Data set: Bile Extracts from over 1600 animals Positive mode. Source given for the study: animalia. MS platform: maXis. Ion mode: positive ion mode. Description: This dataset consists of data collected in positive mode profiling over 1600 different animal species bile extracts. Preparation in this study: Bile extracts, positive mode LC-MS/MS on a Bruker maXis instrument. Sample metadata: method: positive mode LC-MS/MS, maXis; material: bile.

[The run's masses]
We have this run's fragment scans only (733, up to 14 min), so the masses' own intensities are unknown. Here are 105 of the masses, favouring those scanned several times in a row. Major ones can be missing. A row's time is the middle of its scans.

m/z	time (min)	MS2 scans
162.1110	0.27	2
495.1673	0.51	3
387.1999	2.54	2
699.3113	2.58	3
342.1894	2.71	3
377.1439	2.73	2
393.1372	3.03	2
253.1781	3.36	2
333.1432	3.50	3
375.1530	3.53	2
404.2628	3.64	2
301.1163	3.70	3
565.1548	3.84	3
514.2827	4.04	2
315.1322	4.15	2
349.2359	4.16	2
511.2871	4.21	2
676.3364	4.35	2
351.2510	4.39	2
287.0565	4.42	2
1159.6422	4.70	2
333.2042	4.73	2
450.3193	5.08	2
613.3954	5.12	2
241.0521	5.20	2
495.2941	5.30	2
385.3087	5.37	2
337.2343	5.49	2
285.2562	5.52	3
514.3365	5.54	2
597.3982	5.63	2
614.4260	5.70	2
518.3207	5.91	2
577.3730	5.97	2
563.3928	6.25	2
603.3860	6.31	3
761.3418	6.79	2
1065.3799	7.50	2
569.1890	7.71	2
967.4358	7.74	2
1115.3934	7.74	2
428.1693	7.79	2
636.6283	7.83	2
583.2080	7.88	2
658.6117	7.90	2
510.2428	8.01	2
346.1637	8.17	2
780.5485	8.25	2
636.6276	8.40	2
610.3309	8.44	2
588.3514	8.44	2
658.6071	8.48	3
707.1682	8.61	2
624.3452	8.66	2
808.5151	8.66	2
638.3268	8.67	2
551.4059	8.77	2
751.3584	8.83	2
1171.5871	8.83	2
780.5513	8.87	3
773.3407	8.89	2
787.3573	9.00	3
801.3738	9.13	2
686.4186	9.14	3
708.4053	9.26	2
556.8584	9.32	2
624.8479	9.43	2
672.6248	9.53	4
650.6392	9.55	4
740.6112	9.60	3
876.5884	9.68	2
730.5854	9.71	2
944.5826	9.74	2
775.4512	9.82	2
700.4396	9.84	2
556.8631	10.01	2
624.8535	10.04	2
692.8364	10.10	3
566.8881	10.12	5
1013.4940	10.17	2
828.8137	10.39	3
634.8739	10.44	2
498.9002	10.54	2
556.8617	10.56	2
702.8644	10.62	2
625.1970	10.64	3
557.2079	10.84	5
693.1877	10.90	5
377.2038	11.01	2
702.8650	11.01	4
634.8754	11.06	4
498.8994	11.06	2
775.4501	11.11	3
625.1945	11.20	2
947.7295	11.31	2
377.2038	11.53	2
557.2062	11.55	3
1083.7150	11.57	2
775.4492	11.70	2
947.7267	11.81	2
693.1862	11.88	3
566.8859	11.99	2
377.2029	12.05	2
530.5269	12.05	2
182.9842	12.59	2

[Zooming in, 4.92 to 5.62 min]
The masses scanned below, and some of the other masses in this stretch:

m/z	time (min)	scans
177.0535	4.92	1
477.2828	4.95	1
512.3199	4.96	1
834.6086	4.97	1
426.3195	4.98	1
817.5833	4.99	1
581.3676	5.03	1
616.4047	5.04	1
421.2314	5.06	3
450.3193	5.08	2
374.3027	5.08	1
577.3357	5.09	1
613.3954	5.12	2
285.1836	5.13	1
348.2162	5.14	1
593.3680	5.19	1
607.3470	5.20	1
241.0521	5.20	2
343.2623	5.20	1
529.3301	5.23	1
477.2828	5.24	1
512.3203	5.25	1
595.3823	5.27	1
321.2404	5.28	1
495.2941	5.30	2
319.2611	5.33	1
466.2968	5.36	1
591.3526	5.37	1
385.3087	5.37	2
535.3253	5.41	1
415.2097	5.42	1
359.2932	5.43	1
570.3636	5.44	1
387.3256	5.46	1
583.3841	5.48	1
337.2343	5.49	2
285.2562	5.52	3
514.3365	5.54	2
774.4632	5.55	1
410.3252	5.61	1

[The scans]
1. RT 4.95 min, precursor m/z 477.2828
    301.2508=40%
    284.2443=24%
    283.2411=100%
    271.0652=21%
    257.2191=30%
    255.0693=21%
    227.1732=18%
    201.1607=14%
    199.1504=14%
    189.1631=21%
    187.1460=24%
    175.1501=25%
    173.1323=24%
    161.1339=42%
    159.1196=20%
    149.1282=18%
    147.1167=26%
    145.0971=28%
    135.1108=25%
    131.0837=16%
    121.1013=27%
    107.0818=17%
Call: Losses from the precursor: C6H8O6 to 301.2508. By mass alone: 147.1167 C11H15+, 135.1108 C5H15N2O2+, 131.0837 C10H11+. No confident formula. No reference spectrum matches.

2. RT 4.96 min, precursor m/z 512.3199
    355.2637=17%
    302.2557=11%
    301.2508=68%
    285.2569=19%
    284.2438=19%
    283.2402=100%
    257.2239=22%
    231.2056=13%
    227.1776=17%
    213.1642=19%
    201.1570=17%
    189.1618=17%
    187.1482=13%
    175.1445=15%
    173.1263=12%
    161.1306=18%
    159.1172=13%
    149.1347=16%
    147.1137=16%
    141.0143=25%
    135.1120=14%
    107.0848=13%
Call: By mass alone: 161.1306 C12H17+, 107.0848 C8H11+. No confident formula. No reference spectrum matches.

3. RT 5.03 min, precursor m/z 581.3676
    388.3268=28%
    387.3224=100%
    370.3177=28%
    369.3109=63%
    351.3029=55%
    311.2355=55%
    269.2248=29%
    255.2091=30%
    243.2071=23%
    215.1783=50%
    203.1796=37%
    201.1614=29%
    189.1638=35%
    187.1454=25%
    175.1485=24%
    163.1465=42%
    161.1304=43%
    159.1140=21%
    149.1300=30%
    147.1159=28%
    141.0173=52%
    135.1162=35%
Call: The ion is best explained as C32H53O9+.
Annotated peaks:
  387.3224 C26H43O2+ (loss of C6H10O7)
  369.3109 C26H41O+
  351.3029 C26H39+
  311.2355 C22H31O+
  269.2248 C20H29+
  255.2091 C19H27+
  215.1783 C16H23+
  201.1614 C15H21+
  163.1465 C12H19+
  161.1304 C12H17+
  147.1159 C11H15+
  141.0173 C6H5O4+
  135.1162 C10H15+

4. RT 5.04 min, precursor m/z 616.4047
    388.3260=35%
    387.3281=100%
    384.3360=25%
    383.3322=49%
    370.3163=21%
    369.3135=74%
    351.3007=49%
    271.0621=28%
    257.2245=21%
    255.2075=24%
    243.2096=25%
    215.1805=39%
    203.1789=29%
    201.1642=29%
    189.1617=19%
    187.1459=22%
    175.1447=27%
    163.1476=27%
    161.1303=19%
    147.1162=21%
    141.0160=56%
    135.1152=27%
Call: By mass alone: 163.1476 C12H19+, 147.1162 C11H15+, 135.1152 C10H15+. No confident formula. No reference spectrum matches.

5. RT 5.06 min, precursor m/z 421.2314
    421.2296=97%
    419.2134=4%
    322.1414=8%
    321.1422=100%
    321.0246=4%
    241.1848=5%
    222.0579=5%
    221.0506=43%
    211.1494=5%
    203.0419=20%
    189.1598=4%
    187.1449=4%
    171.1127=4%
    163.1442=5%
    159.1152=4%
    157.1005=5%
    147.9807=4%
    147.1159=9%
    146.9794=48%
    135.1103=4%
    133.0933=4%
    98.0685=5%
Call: Ion C18H39NaO7P+, likely [M+Na]+ of C18H39O7P; structure open. Class: Organic phosphoric acids and derivatives.
Annotated peaks:
  421.2296 precursor
  321.1422 C12H27NaO6P+ (loss of C6H12O)
  203.0419 C6H13NaO4P+
  159.1152 C12H15+
  157.1005 C12H13+
  147.1159 C11H15+
Structure candidates for C18H39O7P [M+Na]+, most likely first:
  Tri(butoxyethyl)phosphate, CCCCOCCOP(=O)(OCCOCCCC)OCCOCCCC (16%)
  other (84%)

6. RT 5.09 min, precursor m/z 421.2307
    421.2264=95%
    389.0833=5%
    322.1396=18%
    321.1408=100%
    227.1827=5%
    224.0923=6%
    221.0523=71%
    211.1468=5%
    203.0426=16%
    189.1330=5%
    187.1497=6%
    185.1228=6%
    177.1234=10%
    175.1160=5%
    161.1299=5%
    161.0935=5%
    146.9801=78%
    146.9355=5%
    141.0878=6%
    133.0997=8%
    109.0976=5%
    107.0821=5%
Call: C18H39O7P, [M+Na]+: Tri(butoxyethyl)phosphate or an isomer (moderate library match). CCCCOCCOP(=O)(OCCOCCCC)OCCOCCCC. Compound class: Organic acids and derivatives / Organic phosphoric acids and derivatives.
Annotated peaks:
  421.2264 precursor
  321.1408 C12H27NaO6P+ (loss of C6H12O)
  221.0523 C6H15NaO5P+
  203.0426 C6H13NaO4P+
  146.9801 C2H5NaO4P+
  141.0878 C6H14NaO2+

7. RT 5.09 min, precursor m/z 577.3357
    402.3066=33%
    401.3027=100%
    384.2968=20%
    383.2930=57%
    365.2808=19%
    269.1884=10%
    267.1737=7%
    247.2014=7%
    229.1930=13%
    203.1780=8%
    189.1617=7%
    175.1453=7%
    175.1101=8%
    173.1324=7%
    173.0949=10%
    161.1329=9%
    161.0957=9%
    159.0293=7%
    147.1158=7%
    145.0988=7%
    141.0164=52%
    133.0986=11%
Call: Ion formula C32H49O9+; adduct and structure open.
Annotated peaks:
  401.3027 C26H41O3+ (loss of C6H8O6)
  383.2930 C26H39O2+ (loss of C6H10O7)
  365.2808 C26H37O+
  269.1884 C19H25O+
  267.1737 C19H23O+
  229.1930 C17H25+
  203.1780 C15H23+
  189.1617 C14H21+
  175.1101 C12H15O+
  173.0949 C12H13O+
  161.0957 C11H13O+
  147.1158 C11H15+
  141.0164 C6H5O4+

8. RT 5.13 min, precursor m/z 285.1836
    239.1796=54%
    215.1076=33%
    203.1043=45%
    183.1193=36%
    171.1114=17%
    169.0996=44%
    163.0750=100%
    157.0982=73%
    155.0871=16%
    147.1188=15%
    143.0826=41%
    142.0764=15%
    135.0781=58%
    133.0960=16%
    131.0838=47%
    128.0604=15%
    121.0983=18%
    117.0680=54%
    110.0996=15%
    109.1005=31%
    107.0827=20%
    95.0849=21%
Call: By mass alone: 169.0996 C13H13+, 131.0838 C10H11+, 109.1005 C8H13+, 95.0849 C7H11+. No confident formula. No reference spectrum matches.

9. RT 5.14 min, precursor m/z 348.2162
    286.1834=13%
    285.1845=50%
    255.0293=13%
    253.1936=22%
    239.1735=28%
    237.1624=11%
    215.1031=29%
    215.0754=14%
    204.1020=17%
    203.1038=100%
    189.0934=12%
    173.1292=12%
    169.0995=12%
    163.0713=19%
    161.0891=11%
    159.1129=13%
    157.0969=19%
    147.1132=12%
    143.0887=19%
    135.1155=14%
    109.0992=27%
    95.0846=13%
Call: Ion formula probably C20H30NO4+. Much of the strong signal is not assigned to this ion.

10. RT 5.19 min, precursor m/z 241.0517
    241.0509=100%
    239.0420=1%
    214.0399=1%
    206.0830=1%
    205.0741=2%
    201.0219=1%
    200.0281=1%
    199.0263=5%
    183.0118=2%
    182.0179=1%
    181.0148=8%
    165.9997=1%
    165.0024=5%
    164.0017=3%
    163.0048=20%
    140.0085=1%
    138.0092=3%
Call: Losses from the precursor: HCl to 205.0741, C6H6 to 163.0048. No confident formula. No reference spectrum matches.

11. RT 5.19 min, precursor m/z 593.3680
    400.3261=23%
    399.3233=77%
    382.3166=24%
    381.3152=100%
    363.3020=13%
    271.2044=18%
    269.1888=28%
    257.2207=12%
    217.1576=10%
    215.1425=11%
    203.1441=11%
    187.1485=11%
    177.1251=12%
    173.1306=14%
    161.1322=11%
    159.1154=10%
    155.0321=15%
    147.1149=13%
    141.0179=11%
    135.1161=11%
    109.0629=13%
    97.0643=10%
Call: Ion formula probably C33H53O9+. A better scan would help confirm this.
Annotated peaks:
  399.3233 C27H43O2+ (loss of C6H10O7)
  363.3020 C27H39+
  271.2044 C19H27O+
  269.1888 C19H25O+
  217.1576 C15H21O+
  215.1425 C15H19O+
  177.1251 C12H17O+
  173.1306 C13H17+
  161.1322 C12H17+
  159.1154 C12H15+
  155.0321 C7H7O4+
  147.1149 C11H15+
  141.0179 C6H5O4+
  135.1161 C10H15+
  97.0643 C6H9O+

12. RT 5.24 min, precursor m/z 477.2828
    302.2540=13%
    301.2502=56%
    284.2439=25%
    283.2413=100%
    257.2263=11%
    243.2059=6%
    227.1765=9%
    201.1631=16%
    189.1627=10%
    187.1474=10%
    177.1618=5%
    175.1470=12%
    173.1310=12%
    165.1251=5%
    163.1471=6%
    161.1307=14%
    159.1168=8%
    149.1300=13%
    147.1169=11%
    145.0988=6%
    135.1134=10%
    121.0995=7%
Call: Ion formula probably C27H41O7+. Class: Steroids and steroid derivatives.
Annotated peaks:
  301.2502 C21H33O+ (loss of C6H8O6)
  283.2413 C21H31+ (loss of C6H10O7)
  227.1765 C17H23+
  201.1631 C15H21+
  189.1627 C14H21+
  187.1474 C14H19+
  177.1618 C13H21+
  175.1470 C13H19+
  173.1310 C13H17+
  163.1471 C12H19+
  161.1307 C12H17+
  121.0995 C9H13+

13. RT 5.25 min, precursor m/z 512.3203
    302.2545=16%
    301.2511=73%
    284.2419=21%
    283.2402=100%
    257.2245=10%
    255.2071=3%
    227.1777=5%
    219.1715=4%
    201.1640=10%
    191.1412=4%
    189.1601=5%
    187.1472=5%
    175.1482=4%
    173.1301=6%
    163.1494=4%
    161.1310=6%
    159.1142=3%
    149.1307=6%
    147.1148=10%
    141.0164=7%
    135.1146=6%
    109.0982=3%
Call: Ion C27H46NO8+, likely [M+NH4]+ of C27H42O8; structure open. Class: Steroids and steroid derivatives.
Annotated peaks:
  301.2511 C21H33O+
  283.2402 C21H31+
  257.2245 C19H29+
  227.1777 C17H23+
  191.1412 C13H19O+
  187.1472 C14H19+
  173.1301 C13H17+
  161.1310 C12H17+
  149.1307 C11H17+
  147.1148 C11H15+
  141.0164 C6H5O4+
Structure candidates for C27H42O8 [M+NH4]+, most likely first:
  CC(=O)C1CCC2C3CCC4CC(OC5OC(C(=O)O)C(O)C(O)C5O)CCC4(C)C3CCC12C (in silico) (19%)
  other (81%)

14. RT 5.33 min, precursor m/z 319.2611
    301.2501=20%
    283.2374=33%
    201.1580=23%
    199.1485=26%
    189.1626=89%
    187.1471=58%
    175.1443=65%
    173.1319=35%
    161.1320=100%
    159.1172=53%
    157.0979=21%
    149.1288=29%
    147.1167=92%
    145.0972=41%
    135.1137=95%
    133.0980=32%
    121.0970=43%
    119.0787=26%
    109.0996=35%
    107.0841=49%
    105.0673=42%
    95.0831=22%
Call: Losses from the precursor: H2O to 301.2501. By mass alone: 173.1319 C13H17+, 161.1320 C12H17+, 109.0996 C8H13+, 107.0841 C8H11+. No confident formula. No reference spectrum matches.

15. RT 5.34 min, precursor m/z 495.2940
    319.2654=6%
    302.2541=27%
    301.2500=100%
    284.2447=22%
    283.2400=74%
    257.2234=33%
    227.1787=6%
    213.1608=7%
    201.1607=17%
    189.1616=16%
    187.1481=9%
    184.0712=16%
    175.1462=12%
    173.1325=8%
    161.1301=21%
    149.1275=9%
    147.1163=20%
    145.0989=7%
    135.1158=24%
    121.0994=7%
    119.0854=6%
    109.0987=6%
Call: Comes out with scan 13, and together they fit one molecule, C27H42O8, as [M+NH4]+ there and [M+H]+ here. That would make the ion C27H43O8+.
Annotated peaks:
  301.2500 C21H33O+ (loss of C6H10O7)
  283.2400 C21H31+
  257.2234 C19H29+
  189.1616 C14H21+
  175.1462 C13H19+
  147.1163 C11H15+
  135.1158 C10H15+
  121.0994 C9H13+
  119.0854 C9H11+

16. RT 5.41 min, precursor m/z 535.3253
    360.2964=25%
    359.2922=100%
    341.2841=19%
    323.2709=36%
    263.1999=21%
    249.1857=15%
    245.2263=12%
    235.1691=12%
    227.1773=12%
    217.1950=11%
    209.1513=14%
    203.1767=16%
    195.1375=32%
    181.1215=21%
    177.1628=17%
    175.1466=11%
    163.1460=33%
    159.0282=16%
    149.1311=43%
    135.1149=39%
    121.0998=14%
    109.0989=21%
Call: Ion C30H47O8+, likely [M+H]+ of C30H46O8; structure open. Class: Steroids and steroid derivatives.
Annotated peaks:
  359.2922 C24H39O2+ (loss of C6H8O6)
  323.2709 C24H35+
  263.1999 C17H27O2+
  227.1773 C17H23+
  209.1513 C13H21O2+
  203.1767 C15H23+
  195.1375 C12H19O2+
  181.1215 C11H17O2+
  177.1628 C13H21+
  175.1466 C13H19+
  163.1460 C12H19+
  159.0282 C6H7O5+
  149.1311 C11H17+
  135.1149 C10H15+
  121.0998 C9H13+
Structure candidates for C30H48O9 [M+H-H2O]+, most likely first:
  lithocholoyl-3-O-(beta-glucuronate), CC(CCC(=O)O)C1CCC2C3CCC4CC(OC5OC(C(=O)O)C(O)C(O)C5O)CCC4(C)C3CCC12C (9%)
  lithocholoyl-24-O-(beta-glucuronate), CC(CCC(=O)OC1OC(C(=O)O)C(O)C(O)C1O)C1CCC2C3CCC4CC(O)CCC4(C)C3CCC12C (4%)
  other (87%)

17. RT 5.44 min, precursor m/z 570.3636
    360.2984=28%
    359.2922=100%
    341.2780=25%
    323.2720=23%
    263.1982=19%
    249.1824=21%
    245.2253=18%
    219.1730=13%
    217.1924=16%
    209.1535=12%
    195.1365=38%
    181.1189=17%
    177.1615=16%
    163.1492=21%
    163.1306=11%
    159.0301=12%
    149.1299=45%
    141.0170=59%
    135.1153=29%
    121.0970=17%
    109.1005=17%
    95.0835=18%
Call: By mass alone: 135.1153 C10H15+, 109.1005 C8H13+. No confident formula. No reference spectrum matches.

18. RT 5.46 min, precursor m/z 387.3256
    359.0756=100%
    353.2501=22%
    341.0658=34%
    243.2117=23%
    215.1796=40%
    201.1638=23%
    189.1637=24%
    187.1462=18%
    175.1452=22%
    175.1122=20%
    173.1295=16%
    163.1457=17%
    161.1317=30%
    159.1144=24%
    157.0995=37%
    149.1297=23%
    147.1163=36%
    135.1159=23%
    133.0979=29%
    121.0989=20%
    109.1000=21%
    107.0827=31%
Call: Ion formula probably C26H43O2+. A better scan would help confirm this. Much of the strong signal is not assigned to this ion.

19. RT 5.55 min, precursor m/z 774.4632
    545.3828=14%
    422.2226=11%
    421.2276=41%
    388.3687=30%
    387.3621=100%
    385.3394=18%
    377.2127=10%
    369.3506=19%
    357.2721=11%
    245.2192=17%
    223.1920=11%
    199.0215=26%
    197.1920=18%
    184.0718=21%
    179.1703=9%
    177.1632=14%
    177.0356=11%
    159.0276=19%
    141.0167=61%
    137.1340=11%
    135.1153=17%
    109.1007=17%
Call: By mass alone: 135.1153 C10H15+, 109.1007 C8H13+. No confident formula. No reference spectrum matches.

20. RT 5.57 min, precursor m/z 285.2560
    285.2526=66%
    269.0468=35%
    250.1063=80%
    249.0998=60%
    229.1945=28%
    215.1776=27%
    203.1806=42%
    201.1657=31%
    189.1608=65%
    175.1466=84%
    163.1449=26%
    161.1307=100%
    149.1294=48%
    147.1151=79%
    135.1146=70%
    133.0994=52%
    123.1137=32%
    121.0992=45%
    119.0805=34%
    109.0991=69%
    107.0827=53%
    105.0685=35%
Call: By mass alone: 161.1307 C12H17+, 147.1151 C11H15+, 133.0994 C10H13+, 105.0685 C8H9+. No confident formula. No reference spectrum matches.

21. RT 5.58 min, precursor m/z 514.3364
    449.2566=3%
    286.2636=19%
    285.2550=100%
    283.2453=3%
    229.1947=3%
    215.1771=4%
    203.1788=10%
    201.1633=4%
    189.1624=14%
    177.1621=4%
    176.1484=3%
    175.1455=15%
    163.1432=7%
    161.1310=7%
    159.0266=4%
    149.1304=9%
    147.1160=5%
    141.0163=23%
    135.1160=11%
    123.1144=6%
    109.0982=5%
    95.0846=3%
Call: Tentatively Pregnanediol glucuronide, CC(O)C1CCC2C3CCC4CC(OC5OC(C(=O)O)C(O)C(O)C5O)CCC4(C)C3CCC12C or a related isomer (C27H44O8, [M+NH4]+). Class: Steroids and steroid derivatives.
Annotated peaks:
  286.2636 C21H34+•
  285.2550 C21H33+
  215.1771 C16H23+
  203.1788 C15H23+
  201.1633 C15H21+
  189.1624 C14H21+
  177.1621 C13H21+
  161.1310 C12H17+
  149.1304 C11H17+
  147.1160 C11H15+
  141.0163 C6H5O4+
  135.1160 C10H15+

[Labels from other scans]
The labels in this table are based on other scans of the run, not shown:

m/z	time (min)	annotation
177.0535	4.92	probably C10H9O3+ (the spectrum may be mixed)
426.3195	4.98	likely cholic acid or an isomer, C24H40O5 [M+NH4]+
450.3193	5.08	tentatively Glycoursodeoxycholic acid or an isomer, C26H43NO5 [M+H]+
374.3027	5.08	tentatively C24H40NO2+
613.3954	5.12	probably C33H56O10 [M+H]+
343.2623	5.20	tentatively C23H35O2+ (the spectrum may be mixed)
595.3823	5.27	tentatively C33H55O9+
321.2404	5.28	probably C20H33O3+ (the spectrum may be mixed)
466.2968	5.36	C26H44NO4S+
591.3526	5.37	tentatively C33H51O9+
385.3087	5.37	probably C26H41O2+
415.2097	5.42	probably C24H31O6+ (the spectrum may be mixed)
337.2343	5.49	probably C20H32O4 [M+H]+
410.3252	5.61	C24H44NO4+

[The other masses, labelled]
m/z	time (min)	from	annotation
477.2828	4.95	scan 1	unknown
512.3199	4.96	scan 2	unknown
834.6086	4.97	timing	probably [2M+NH4]+ of the molecule that gives 426.3195 (likely cholic acid or an isomer)
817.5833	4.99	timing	probably [2M+H]+ of the molecule that gives 426.3195 (likely cholic acid or an isomer)
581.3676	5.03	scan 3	C32H53O9+
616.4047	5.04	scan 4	unknown
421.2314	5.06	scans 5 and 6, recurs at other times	tentatively Tri(butoxyethyl)phosphate or an isomer, C18H39O7P [M+Na]+, usually a lab contaminant (perhaps background, or a peak's tail)
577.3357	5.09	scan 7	C32H49O9+
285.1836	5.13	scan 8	unknown
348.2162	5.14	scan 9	tentatively C20H30NO4+ (the spectrum may be mixed)
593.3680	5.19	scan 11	tentatively C33H53O9+
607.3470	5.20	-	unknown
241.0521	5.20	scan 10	unknown
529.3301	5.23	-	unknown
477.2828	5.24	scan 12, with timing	probably [M+H-H2O]+ of the molecule that gives 512.3203 (C27H42O8)
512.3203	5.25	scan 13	probably C27H42O8 [M+NH4]+
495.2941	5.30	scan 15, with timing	probably [M+H]+ of the molecule that gives 512.3203 (C27H42O8)
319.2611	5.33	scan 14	unknown
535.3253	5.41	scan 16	probably C30H46O8 [M+H]+
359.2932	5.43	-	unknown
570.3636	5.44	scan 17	unknown
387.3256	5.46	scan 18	tentatively C26H43O2+ (the spectrum may be mixed)
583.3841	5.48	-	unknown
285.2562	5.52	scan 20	unknown
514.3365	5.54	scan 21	tentatively Pregnanediol glucuronide or an isomer, C27H44O8 [M+NH4]+
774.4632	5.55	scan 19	unknown

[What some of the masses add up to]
- At 4.98 min, 3 masses probably come from one molecule, likely cholic acid or an isomer (C24H40O5): 426.3195 [M+NH4]+, 817.5833 [2M+H]+ and 834.6086 [2M+NH4]+.
- At 5.25 min, 3 masses probably come from one molecule, C27H42O8: 512.3203 [M+NH4]+, 495.2941 [M+H]+ and 477.2828 [M+H-H2O]+.